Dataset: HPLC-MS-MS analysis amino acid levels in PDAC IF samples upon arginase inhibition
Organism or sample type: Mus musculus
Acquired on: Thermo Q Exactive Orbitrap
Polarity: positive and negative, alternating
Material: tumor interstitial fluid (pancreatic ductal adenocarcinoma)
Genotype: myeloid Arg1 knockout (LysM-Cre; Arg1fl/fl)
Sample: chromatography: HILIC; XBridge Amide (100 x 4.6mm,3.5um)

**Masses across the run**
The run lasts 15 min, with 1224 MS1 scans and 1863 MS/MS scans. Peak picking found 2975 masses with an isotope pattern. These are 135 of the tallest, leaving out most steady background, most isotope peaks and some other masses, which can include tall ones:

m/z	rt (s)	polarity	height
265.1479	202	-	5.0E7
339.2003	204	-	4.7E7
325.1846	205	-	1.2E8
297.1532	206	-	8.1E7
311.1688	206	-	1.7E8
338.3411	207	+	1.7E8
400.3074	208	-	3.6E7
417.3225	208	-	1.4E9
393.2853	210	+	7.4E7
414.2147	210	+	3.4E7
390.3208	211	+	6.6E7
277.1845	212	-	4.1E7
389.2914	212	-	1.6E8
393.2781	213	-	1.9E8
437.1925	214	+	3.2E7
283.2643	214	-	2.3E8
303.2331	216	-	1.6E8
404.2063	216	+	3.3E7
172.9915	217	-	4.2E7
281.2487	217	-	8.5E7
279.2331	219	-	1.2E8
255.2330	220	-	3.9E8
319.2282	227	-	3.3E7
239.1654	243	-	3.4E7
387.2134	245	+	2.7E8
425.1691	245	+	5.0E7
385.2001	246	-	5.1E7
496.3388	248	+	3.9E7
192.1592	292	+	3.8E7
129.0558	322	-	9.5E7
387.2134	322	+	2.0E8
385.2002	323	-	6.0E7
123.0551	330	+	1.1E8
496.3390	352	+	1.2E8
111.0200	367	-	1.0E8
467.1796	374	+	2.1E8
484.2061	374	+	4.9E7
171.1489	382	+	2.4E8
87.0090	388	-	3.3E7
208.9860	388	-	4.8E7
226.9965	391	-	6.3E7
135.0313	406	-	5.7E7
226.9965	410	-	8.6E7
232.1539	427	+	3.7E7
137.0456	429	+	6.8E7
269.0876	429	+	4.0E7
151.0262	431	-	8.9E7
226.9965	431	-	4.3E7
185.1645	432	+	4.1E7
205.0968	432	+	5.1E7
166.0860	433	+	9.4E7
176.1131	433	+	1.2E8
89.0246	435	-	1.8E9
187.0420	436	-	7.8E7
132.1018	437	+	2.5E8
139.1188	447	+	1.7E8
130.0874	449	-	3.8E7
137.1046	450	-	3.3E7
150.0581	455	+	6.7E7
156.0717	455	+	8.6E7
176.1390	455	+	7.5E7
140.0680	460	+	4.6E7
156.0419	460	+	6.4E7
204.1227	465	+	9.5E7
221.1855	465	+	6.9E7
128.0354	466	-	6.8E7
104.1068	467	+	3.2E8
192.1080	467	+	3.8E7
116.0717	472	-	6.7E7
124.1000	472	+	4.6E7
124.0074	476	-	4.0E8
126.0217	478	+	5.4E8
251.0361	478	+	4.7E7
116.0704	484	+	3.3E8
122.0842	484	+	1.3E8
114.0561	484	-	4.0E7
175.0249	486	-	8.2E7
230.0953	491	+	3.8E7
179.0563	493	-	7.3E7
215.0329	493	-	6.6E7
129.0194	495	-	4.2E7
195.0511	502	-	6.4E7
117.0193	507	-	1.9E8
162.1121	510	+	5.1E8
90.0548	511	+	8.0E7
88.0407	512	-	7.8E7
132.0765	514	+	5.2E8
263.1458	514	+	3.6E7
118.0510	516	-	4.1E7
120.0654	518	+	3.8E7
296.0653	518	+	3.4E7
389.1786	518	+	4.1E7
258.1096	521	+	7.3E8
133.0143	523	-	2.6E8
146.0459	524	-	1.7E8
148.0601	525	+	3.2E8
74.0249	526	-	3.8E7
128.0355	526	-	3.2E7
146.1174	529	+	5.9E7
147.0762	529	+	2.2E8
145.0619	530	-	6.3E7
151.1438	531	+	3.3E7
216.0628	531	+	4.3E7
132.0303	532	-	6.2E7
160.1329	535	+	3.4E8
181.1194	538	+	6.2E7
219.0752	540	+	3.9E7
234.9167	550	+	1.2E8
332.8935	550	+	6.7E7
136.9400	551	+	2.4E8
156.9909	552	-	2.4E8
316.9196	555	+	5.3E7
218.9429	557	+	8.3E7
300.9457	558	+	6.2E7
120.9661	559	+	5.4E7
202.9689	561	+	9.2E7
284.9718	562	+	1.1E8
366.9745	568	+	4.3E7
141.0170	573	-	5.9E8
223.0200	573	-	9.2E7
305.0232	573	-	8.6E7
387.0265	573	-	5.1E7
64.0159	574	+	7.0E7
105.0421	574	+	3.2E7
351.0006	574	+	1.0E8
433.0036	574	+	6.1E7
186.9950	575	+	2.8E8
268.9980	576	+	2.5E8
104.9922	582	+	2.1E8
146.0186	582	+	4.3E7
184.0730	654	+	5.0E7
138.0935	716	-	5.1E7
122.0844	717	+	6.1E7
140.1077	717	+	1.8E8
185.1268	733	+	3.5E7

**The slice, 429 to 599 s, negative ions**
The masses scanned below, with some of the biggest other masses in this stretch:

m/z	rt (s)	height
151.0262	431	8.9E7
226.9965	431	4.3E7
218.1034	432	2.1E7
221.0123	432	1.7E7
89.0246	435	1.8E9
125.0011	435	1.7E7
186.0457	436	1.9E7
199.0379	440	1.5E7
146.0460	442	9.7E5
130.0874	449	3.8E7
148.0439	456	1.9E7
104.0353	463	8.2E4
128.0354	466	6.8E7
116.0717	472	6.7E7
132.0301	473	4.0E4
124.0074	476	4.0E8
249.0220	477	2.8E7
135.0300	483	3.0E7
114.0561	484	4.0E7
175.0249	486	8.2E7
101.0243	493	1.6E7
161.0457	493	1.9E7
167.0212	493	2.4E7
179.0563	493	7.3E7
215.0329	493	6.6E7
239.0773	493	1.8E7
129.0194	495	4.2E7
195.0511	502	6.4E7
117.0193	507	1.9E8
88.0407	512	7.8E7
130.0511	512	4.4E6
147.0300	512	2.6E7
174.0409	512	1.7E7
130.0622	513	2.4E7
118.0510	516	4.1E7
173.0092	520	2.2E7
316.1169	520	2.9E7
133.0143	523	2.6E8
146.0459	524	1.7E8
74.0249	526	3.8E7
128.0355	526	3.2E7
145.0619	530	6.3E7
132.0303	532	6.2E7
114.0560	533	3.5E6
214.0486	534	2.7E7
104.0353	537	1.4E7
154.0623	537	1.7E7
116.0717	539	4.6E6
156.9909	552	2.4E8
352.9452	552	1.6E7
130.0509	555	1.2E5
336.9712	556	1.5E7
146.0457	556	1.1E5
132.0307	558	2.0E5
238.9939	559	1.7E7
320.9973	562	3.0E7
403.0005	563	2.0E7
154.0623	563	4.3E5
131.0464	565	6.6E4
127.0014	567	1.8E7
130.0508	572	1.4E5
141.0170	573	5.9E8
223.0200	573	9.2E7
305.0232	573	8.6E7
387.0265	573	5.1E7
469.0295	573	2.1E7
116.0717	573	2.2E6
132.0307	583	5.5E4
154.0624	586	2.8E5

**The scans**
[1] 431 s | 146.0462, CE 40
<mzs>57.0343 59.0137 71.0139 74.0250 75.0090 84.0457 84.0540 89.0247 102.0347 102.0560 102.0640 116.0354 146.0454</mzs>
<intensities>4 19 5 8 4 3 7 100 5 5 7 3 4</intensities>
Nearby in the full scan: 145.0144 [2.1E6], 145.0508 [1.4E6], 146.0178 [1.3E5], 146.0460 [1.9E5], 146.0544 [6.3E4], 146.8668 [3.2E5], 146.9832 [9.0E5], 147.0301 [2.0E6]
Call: C5H8NO4-; most likely C5H9NO4 as [M-H]-. No structure assigned. (p = 0.97). Likely class: Carboxylic acids and derivatives.
Assigned peaks: 57.0343 = C3H5O- loss of C2H3NO3; 59.0137 = C2H3O2- loss of C3H5NO2; 71.0139 = C3H3O2- loss of C2H5NO2; 74.0250 = C2H4NO2- loss of C3H4O2; 89.0247 = C3H5O3- loss of C2H3NO; 102.0560 = C4H8NO2- loss of CO2; 146.0454 = C5H8NO4- precursor

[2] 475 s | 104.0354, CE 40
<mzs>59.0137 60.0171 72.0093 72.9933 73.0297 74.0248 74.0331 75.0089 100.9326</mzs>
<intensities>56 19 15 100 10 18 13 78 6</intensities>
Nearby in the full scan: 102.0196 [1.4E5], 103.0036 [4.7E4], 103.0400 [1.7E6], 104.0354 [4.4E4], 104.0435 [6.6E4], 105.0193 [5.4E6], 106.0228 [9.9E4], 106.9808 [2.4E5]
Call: C3H6NO3-; most likely C3H7NO3 as [M-H]-. No structure assigned. (p = 0.98).
Assigned peaks: 59.0137 = C2H3O2- loss of CH3NO; 72.0093 = C2H2NO2- loss of CH4O; 72.9933 = C2HO3- loss of CH5N; 74.0248 = C2H4NO2- loss of CH2O; 75.0089 = C2H3O3- loss of CH3N

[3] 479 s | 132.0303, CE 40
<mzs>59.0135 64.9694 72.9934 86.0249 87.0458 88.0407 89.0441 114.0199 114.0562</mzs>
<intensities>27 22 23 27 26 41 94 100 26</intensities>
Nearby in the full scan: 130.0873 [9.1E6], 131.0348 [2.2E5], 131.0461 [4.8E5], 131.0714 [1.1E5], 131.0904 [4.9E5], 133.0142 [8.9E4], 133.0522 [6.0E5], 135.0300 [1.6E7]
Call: Ion formula C4H6NO4-; adduct and structure open. (p = 0.97).
Assigned peaks: 59.0135 = C2H3O2- loss of C2H3NO2; 72.9934 = C2HO3- loss of C2H5NO; 86.0249 = C3H4NO2- loss of CH2O2; 88.0407 = C3H6NO2- loss of CO2; 114.0199 = C4H4NO3- loss of H2O

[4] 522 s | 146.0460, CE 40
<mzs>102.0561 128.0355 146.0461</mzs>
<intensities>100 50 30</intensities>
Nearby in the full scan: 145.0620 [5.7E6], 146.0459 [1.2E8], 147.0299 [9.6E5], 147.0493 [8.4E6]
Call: [M-H]- of C5H9NO4: glutamic acid, NC(CCC(=O)O)C(=O)O. (p = 0.96). Likely class: Carboxylic acids and derivatives.
Assigned peaks: 102.0561 = C4H8NO2- loss of CO2; 128.0355 = C5H6NO3- loss of H2O; 146.0461 = C5H8NO4- precursor
Chance of each structure for C5H9NO4 [M-H]-: 96% glutamic acid, NC(CCC(=O)O)C(=O)O; 4% not listed

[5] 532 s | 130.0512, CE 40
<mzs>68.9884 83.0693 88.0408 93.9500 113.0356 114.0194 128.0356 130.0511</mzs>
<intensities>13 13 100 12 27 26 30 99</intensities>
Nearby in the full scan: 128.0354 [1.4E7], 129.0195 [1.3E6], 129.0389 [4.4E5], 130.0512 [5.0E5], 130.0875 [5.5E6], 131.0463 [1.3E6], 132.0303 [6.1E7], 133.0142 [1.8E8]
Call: Ion formula C5H8NO3-; adduct and structure open. (p = 0.99). Likely class: Carboxylic acids and derivatives.
Assigned peaks: 88.0408 = C3H6NO2- loss of C2H2O; 114.0194 = C4H4NO3- loss of CH4; 130.0511 = C5H8NO3- precursor

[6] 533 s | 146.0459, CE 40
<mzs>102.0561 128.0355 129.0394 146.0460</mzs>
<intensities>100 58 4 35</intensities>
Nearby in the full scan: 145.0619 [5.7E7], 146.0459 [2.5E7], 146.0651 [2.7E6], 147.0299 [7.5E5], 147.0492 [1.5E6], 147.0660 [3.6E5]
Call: [M-H]- of C5H9NO4: glutamic acid, NC(CCC(=O)O)C(=O)O. (p = 0.96). Likely class: Carboxylic acids and derivatives.
Assigned peaks: 102.0561 = C4H8NO2- loss of CO2; 128.0355 = C5H6NO3- loss of H2O; 146.0460 = C5H8NO4- precursor
Chance of each structure for C5H9NO4 [M-H]-: 96% glutamic acid, NC(CCC(=O)O)C(=O)O; 4% not listed

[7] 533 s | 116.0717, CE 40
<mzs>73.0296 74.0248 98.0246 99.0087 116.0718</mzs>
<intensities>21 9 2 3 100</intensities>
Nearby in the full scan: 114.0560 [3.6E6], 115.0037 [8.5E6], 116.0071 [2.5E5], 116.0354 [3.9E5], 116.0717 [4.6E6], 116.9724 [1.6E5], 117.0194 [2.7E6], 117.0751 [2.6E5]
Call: Ion formula C5H10NO2-; adduct and structure open. (p = 1.00). Likely class: Carboxylic acids and derivatives.
Assigned peaks: 73.0296 = C3H5O2- loss of C2H5N; 74.0248 = C2H4NO2- loss of C3H6; 116.0718 = C5H10NO2- precursor

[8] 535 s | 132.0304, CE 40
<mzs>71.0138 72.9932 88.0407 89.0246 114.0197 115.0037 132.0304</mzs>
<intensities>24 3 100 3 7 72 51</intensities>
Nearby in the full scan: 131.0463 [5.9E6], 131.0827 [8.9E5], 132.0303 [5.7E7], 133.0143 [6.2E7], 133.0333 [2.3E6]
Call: Ion formula C4H6NO4-; adduct and structure open. (p = 1.00). Likely class: Carboxylic acids and derivatives.
Assigned peaks: 71.0138 = C3H3O2- loss of CH3NO2; 88.0407 = C3H6NO2- loss of CO2; 114.0197 = C4H4NO3- loss of H2O; 115.0037 = C4H3O4- loss of NH3; 132.0304 = C4H6NO4- precursor

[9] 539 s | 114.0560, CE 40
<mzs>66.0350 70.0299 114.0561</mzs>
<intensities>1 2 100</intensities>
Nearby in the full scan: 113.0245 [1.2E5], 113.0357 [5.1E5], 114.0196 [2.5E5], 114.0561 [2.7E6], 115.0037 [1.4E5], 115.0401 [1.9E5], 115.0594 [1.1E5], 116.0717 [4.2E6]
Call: Ion formula C5H8NO2-; adduct and structure open. (p = 0.98).
Assigned peaks: 66.0350 = C4H4N- loss of CH4O2; 70.0299 = C3H4NO- loss of C2H4O; 114.0561 = C5H8NO2- precursor

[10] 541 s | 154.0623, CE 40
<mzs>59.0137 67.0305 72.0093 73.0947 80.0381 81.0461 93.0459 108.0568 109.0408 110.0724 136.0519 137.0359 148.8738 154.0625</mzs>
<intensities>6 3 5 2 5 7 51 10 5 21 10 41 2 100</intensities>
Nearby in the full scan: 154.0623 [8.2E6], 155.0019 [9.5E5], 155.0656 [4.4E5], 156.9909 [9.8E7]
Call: [M-H]-, C6H9N3O2, NC(Cc1cnc[nH]1)C(=O)O, histidine [level 2] A positional isomer or stereoisomer could give the same spectrum. Belongs to Organic acids and derivatives > Carboxylic acids and derivatives.
Assigned peaks: 67.0305 = C3H3N2- loss of C3H5NO2; 72.0093 = C2H2NO2- loss of C4H6N2; 80.0381 = C4H4N2-•; 81.0461 = C4H5N2- from *Cc1cnc[nH]1; 93.0459 = C5H5N2- loss of CH3NO2; 108.0568 = C5H6N3- loss of CH2O2; 109.0408 = C5H5N2O- loss of CH3NO; 110.0724 = C5H8N3- loss of CO2; 136.0519 = C6H6N3O- loss of H2O; 137.0359 = C6H5N2O2- loss of NH3; 154.0625 = C6H8N3O2- precursor

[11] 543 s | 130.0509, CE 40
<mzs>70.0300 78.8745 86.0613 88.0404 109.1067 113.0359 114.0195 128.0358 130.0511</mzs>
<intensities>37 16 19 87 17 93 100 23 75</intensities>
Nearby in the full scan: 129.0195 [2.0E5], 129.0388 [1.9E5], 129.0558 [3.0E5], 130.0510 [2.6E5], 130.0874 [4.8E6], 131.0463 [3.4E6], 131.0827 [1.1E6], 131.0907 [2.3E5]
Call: Ion formula C5H8NO3-; adduct and structure open. (p = 0.99). Likely class: Carboxylic acids and derivatives.
Assigned peaks: 70.0300 = C3H4NO- loss of C2H4O2; 86.0613 = C4H8NO- loss of CO2; 88.0404 = C3H6NO2- loss of C2H2O; 114.0195 = C4H4NO3- loss of CH4; 130.0511 = C5H8NO3- precursor

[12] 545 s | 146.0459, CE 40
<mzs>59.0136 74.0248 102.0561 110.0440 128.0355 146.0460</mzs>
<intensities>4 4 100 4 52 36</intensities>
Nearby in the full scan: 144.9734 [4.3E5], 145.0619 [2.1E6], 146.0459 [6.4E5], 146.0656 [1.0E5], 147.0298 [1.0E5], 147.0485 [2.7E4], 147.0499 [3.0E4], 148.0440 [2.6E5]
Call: [M-H]- of C5H9NO4: glutamic acid, NC(CCC(=O)O)C(=O)O. (p = 0.95). Likely class: Carboxylic acids and derivatives.
Assigned peaks: 102.0561 = C4H8NO2- loss of CO2; 128.0355 = C5H6NO3- loss of H2O; 146.0460 = C5H8NO4- precursor
Chance of each structure for C5H9NO4 [M-H]-: 95% glutamic acid, NC(CCC(=O)O)C(=O)O; 5% not listed

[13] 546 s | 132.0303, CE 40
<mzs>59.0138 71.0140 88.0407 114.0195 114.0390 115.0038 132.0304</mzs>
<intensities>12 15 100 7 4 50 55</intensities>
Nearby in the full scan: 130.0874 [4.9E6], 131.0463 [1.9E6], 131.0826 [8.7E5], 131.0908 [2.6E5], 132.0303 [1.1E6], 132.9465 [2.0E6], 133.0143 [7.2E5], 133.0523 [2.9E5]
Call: Ion formula C4H6NO4-; adduct and structure open. (p = 1.00). Likely class: Carboxylic acids and derivatives.
Assigned peaks: 59.0138 = C2H3O2- loss of C2H3NO2; 71.0140 = C3H3O2- loss of CH3NO2; 88.0407 = C3H6NO2- loss of CO2; 114.0195 = C4H4NO3- loss of H2O; 115.0038 = C4H3O4- loss of NH3; 132.0304 = C4H6NO4- precursor

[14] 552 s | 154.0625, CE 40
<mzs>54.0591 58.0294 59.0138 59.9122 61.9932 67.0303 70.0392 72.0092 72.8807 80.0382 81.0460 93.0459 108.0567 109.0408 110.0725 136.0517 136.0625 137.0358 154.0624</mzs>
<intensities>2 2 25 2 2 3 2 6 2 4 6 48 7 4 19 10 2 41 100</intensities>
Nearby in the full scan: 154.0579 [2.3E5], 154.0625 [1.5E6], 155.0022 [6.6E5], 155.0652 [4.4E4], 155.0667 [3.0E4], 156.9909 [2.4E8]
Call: histidine, C6H9N3O2, [M-H]-, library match (level 2). SMILES NC(Cc1cnc[nH]1)C(=O)O. Class: Organic acids and derivatives > Carboxylic acids and derivatives.
Assigned peaks: 67.0303 = C3H3N2- loss of C3H5NO2; 72.0092 = C2H2NO2- loss of C4H6N2; 81.0460 = C4H5N2- from *Cc1cnc[nH]1; 93.0459 = C5H5N2- loss of CH3NO2; 108.0567 = C5H6N3- loss of CH2O2; 109.0408 = C5H5N2O- loss of CH3NO; 110.0725 = C5H8N3- loss of CO2; 136.0517 = C6H6N3O- loss of H2O; 137.0358 = C6H5N2O2- loss of NH3; 154.0624 = C6H8N3O2- precursor

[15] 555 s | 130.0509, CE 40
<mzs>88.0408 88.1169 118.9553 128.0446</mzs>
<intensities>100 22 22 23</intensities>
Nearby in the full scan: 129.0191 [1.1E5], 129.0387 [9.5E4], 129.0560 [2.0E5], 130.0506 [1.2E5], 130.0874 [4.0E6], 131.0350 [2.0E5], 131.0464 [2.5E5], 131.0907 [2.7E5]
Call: Ion formula C5H8NO3-; adduct and structure open. (p = 1.00).
Assigned peaks: 88.0408 = C3H6NO2- loss of C2H2O

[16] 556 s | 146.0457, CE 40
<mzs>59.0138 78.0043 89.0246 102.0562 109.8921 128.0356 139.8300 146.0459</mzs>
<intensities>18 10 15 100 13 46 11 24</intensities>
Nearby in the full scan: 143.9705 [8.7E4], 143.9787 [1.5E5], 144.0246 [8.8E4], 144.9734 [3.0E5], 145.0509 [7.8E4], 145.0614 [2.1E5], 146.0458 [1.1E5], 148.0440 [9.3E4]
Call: [M-H]- of C5H9NO4: glutamic acid, NC(CCC(=O)O)C(=O)O. (p = 0.92). Likely class: Carboxylic acids and derivatives.
Assigned peaks: 59.0138 = C2H3O2- acetate or sugar cross-ring ion; 89.0246 = C3H5O3- loss of C2H3NO; 102.0562 = C4H8NO2- loss of CO2; 128.0356 = C5H6NO3- loss of H2O; 146.0459 = C5H8NO4- precursor
Chance of each structure for C5H9NO4 [M-H]-: 92% glutamic acid, NC(CCC(=O)O)C(=O)O; 8% not listed

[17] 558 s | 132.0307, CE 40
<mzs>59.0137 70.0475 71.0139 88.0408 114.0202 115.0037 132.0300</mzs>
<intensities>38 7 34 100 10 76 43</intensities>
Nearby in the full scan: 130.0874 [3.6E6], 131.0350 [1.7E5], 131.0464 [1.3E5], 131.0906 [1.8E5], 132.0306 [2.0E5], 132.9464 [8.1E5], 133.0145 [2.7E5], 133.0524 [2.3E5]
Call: Ion formula C4H6NO4-; adduct and structure open. (p = 1.00). Likely class: Carboxylic acids and derivatives.
Assigned peaks: 59.0137 = C2H3O2- loss of C2H3NO2; 71.0139 = C3H3O2- loss of CH3NO2; 88.0408 = C3H6NO2- loss of CO2; 114.0202 = C4H4NO3- loss of H2O; 115.0037 = C4H3O4- loss of NH3; 132.0300 = C4H6NO4- precursor

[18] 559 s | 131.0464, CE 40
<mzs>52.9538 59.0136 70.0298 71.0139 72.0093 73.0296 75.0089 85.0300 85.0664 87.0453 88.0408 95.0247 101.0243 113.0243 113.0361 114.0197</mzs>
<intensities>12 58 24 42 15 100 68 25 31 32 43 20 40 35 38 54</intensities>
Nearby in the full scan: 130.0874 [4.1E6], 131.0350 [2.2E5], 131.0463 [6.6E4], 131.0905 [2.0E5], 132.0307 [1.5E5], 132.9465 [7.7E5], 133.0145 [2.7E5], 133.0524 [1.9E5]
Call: C4H7N2O3-; most likely C4H8N2O3 as [M-H]-. No structure assigned. (p = 0.96). Likely class: Carboxylic acids and derivatives.
Assigned peaks: 59.0136 = C2H3O2- loss of C2H4N2O; 70.0298 = C3H4NO- loss of CH3NO2; 71.0139 = C3H3O2- loss of CH4N2O; 72.0093 = C2H2NO2- loss of C2H5NO; 73.0296 = C3H5O2- loss of CH2N2O; 75.0089 = C2H3O3- loss of C2H4N2; 88.0408 = C3H6NO2- loss of HNCO; 95.0247 = C4H3N2O- loss of 2 H2O; 113.0361 = C4H5N2O2- loss of H2O; 114.0197 = C4H4NO3- loss of NH3

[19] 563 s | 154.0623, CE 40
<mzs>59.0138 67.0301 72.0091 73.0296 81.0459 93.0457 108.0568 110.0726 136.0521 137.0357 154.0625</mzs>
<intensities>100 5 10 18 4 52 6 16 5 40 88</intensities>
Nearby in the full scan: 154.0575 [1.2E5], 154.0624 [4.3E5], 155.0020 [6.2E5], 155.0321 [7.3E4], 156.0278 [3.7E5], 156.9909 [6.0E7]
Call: Ion formula C6H8N3O2-; adduct and structure open. (p = 1.00). Likely class: Carboxylic acids and derivatives.
Assigned peaks: 59.0138 = C2H3O2- loss of C4H5N3; 67.0301 = C3H3N2- loss of C3H5NO2; 72.0091 = C2H2NO2- loss of C4H6N2; 73.0296 = C3H5O2- loss of C3H3N3; 81.0459 = C4H5N2- loss of C2H3NO2; 93.0457 = C5H5N2- loss of CH3NO2; 108.0568 = C5H6N3- loss of CH2O2; 110.0726 = C5H8N3- loss of CO2; 136.0521 = C6H6N3O- loss of H2O; 137.0357 = C6H5N2O2- loss of NH3; 154.0625 = C6H8N3O2- precursor

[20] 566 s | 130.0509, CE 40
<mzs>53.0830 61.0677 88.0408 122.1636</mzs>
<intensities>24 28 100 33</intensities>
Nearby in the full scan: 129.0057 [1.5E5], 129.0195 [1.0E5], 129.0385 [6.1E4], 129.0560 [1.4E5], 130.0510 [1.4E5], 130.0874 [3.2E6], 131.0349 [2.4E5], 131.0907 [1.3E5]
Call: Ion formula C5H8NO3-; adduct and structure open. (p = 1.00).
Assigned peaks: 88.0408 = C3H6NO2- loss of C2H2O

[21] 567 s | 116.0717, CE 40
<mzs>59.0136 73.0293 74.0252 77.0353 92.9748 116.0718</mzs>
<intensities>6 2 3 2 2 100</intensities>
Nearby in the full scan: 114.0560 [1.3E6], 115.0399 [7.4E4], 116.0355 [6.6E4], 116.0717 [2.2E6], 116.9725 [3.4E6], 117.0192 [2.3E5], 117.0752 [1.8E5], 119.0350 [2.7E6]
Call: Ion formula C5H10NO2-; adduct and structure open. (p = 1.00).
Assigned peaks: 59.0136 = C2H3O2- loss of C3H7N; 73.0293 = C3H5O2- loss of C2H5N; 74.0252 = C2H4NO2- loss of C3H6; 116.0718 = C5H10NO2- precursor

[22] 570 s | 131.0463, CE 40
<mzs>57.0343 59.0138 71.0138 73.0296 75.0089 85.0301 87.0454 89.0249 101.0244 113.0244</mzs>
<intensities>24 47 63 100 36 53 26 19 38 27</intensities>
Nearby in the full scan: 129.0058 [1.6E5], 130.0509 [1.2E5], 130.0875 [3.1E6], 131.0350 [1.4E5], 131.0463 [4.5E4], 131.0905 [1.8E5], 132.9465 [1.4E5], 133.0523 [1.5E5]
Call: C4H7N2O3-; most likely C4H8N2O3 as [M-H]-. No structure assigned. (p = 0.98). Likely class: Carboxylic acids and derivatives.
Assigned peaks: 57.0343 = C3H5O- loss of CH2N2O2; 59.0138 = C2H3O2- loss of C2H4N2O; 71.0138 = C3H3O2- loss of CH4N2O; 73.0296 = C3H5O2- loss of CH2N2O; 75.0089 = C2H3O3- loss of C2H4N2; 89.0249 = C3H5O3- loss of CH2N2

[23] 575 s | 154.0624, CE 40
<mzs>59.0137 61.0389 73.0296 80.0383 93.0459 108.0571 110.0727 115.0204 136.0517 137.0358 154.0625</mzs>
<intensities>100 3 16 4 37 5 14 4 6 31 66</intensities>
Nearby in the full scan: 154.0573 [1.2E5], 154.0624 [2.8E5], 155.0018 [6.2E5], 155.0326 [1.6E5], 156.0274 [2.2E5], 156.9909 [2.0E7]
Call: Ion formula C6H8N3O2-; adduct and structure open. (p = 1.00). Likely class: Carboxylic acids and derivatives.
Assigned peaks: 59.0137 = C2H3O2- loss of C4H5N3; 73.0296 = C3H5O2- loss of C3H3N3; 93.0459 = C5H5N2- loss of CH3NO2; 108.0571 = C5H6N3- loss of CH2O2; 110.0727 = C5H8N3- loss of CO2; 136.0517 = C6H6N3O- loss of H2O; 137.0358 = C6H5N2O2- loss of NH3; 154.0625 = C6H8N3O2- precursor

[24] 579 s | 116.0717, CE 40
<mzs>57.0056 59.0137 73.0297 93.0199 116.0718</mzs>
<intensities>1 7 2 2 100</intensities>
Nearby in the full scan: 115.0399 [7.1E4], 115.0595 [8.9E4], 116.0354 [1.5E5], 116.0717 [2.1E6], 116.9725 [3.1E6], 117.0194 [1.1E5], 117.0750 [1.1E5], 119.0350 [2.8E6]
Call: Ion formula C5H10NO2-; adduct and structure open. (p = 0.98).
Assigned peaks: 59.0137 = C2H3O2- loss of C3H7N; 73.0297 = C3H5O2- loss of C2H5N; 116.0718 = C5H10NO2- precursor

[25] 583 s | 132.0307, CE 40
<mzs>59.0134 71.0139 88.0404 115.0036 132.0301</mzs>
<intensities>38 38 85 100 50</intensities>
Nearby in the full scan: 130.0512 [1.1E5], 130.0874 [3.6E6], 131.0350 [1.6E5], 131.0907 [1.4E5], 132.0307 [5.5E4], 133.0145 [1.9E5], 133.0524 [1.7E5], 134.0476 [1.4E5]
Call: Ion formula C4H6NO4-; adduct and structure open. (p = 1.00). Likely class: Carboxylic acids and derivatives.
Assigned peaks: 59.0134 = C2H3O2- loss of C2H3NO2; 71.0139 = C3H3O2- loss of CH3NO2; 88.0404 = C3H6NO2- loss of CO2; 115.0036 = C4H3O4- loss of NH3; 132.0301 = C4H6NO4- precursor

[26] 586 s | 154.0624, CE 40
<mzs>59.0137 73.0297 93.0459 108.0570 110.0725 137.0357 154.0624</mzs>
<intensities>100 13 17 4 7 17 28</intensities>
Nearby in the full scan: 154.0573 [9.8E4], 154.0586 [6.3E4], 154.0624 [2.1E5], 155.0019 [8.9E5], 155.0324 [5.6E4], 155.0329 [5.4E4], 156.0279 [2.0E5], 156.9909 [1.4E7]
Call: Ion formula C6H8N3O2-; adduct and structure open. (p = 0.99). Likely class: Carboxylic acids and derivatives.
Assigned peaks: 59.0137 = C2H3O2- loss of C4H5N3; 73.0297 = C3H5O2- loss of C3H3N3; 93.0459 = C5H5N2- loss of CH3NO2; 110.0725 = C5H8N3- loss of CO2; 137.0357 = C6H5N2O2- loss of NH3; 154.0624 = C6H8N3O2- precursor

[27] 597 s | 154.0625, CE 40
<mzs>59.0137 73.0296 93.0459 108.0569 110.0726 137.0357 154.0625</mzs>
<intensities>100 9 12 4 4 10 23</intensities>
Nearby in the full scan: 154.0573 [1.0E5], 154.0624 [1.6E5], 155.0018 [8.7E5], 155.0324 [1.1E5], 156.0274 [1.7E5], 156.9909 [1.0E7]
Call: Ion formula C6H8N3O2-; adduct and structure open. (p = 0.99). Likely class: Carboxylic acids and derivatives.
Assigned peaks: 59.0137 = C2H3O2- loss of C4H5N3; 73.0296 = C3H5O2- loss of C3H3N3; 93.0459 = C5H5N2- loss of CH3NO2; 137.0357 = C6H5N2O2- loss of NH3; 154.0625 = C6H8N3O2- precursor

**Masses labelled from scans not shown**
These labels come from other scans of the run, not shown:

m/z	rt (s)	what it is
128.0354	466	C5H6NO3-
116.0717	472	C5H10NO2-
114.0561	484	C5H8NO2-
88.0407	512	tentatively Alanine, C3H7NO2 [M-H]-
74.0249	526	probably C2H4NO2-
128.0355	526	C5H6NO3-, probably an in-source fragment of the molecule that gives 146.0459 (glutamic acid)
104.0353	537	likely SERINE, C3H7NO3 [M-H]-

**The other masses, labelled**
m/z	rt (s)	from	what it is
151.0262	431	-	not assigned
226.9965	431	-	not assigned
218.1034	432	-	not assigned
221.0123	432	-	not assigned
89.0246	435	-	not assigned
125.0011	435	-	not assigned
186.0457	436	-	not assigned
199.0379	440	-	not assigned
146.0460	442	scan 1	probably C5H9NO4 [M-H]-
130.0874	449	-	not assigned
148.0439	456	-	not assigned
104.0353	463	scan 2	probably C3H7NO3 [M-H]-
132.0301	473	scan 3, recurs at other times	C4H6NO4- (perhaps background, or a peak's tail)
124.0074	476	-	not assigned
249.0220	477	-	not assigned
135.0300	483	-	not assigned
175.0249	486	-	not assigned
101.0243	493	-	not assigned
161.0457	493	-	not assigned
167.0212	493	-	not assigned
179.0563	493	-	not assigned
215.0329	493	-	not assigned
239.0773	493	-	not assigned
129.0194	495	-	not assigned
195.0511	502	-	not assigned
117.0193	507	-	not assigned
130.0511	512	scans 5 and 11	C5H8NO3-
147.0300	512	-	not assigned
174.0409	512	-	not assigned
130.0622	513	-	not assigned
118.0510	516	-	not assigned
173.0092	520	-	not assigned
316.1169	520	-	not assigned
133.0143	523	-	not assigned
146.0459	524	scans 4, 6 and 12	glutamic acid, C5H9NO4 [M-H]-
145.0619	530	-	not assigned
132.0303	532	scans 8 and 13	C4H6NO4-
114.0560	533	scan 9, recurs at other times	C5H8NO2- (perhaps background, or a peak's tail)
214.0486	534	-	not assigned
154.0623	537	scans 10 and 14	putatively histidine, C6H9N3O2 [M-H]-
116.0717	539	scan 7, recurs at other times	C5H10NO2- (perhaps background, or a peak's tail)
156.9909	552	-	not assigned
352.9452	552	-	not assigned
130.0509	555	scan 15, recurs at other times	C5H8NO3- (perhaps background, or a peak's tail)
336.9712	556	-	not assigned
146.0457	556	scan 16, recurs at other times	glutamic acid, C5H9NO4 [M-H]- (perhaps background, or a peak's tail)
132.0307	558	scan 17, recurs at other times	C4H6NO4- (perhaps background, or a peak's tail)
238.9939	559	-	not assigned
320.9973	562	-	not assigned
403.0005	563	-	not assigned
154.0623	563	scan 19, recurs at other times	C6H8N3O2- (perhaps background, or a peak's tail)
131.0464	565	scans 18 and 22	probably C4H8N2O3 [M-H]-
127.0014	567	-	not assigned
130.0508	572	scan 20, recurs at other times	C5H8NO3- (perhaps background, or a peak's tail)
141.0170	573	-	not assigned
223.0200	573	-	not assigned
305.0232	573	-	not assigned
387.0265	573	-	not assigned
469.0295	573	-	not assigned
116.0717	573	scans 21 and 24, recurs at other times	C5H10NO2- (perhaps background, or a peak's tail)
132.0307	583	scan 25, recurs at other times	C4H6NO4- (perhaps background, or a peak's tail)
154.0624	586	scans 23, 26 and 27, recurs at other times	C6H8N3O2- (perhaps background, or a peak's tail)

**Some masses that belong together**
- At 524 s, 2 masses probably come from one molecule, glutamic acid (C5H9NO4): 146.0459 [M-H]- and 128.0355 fragment.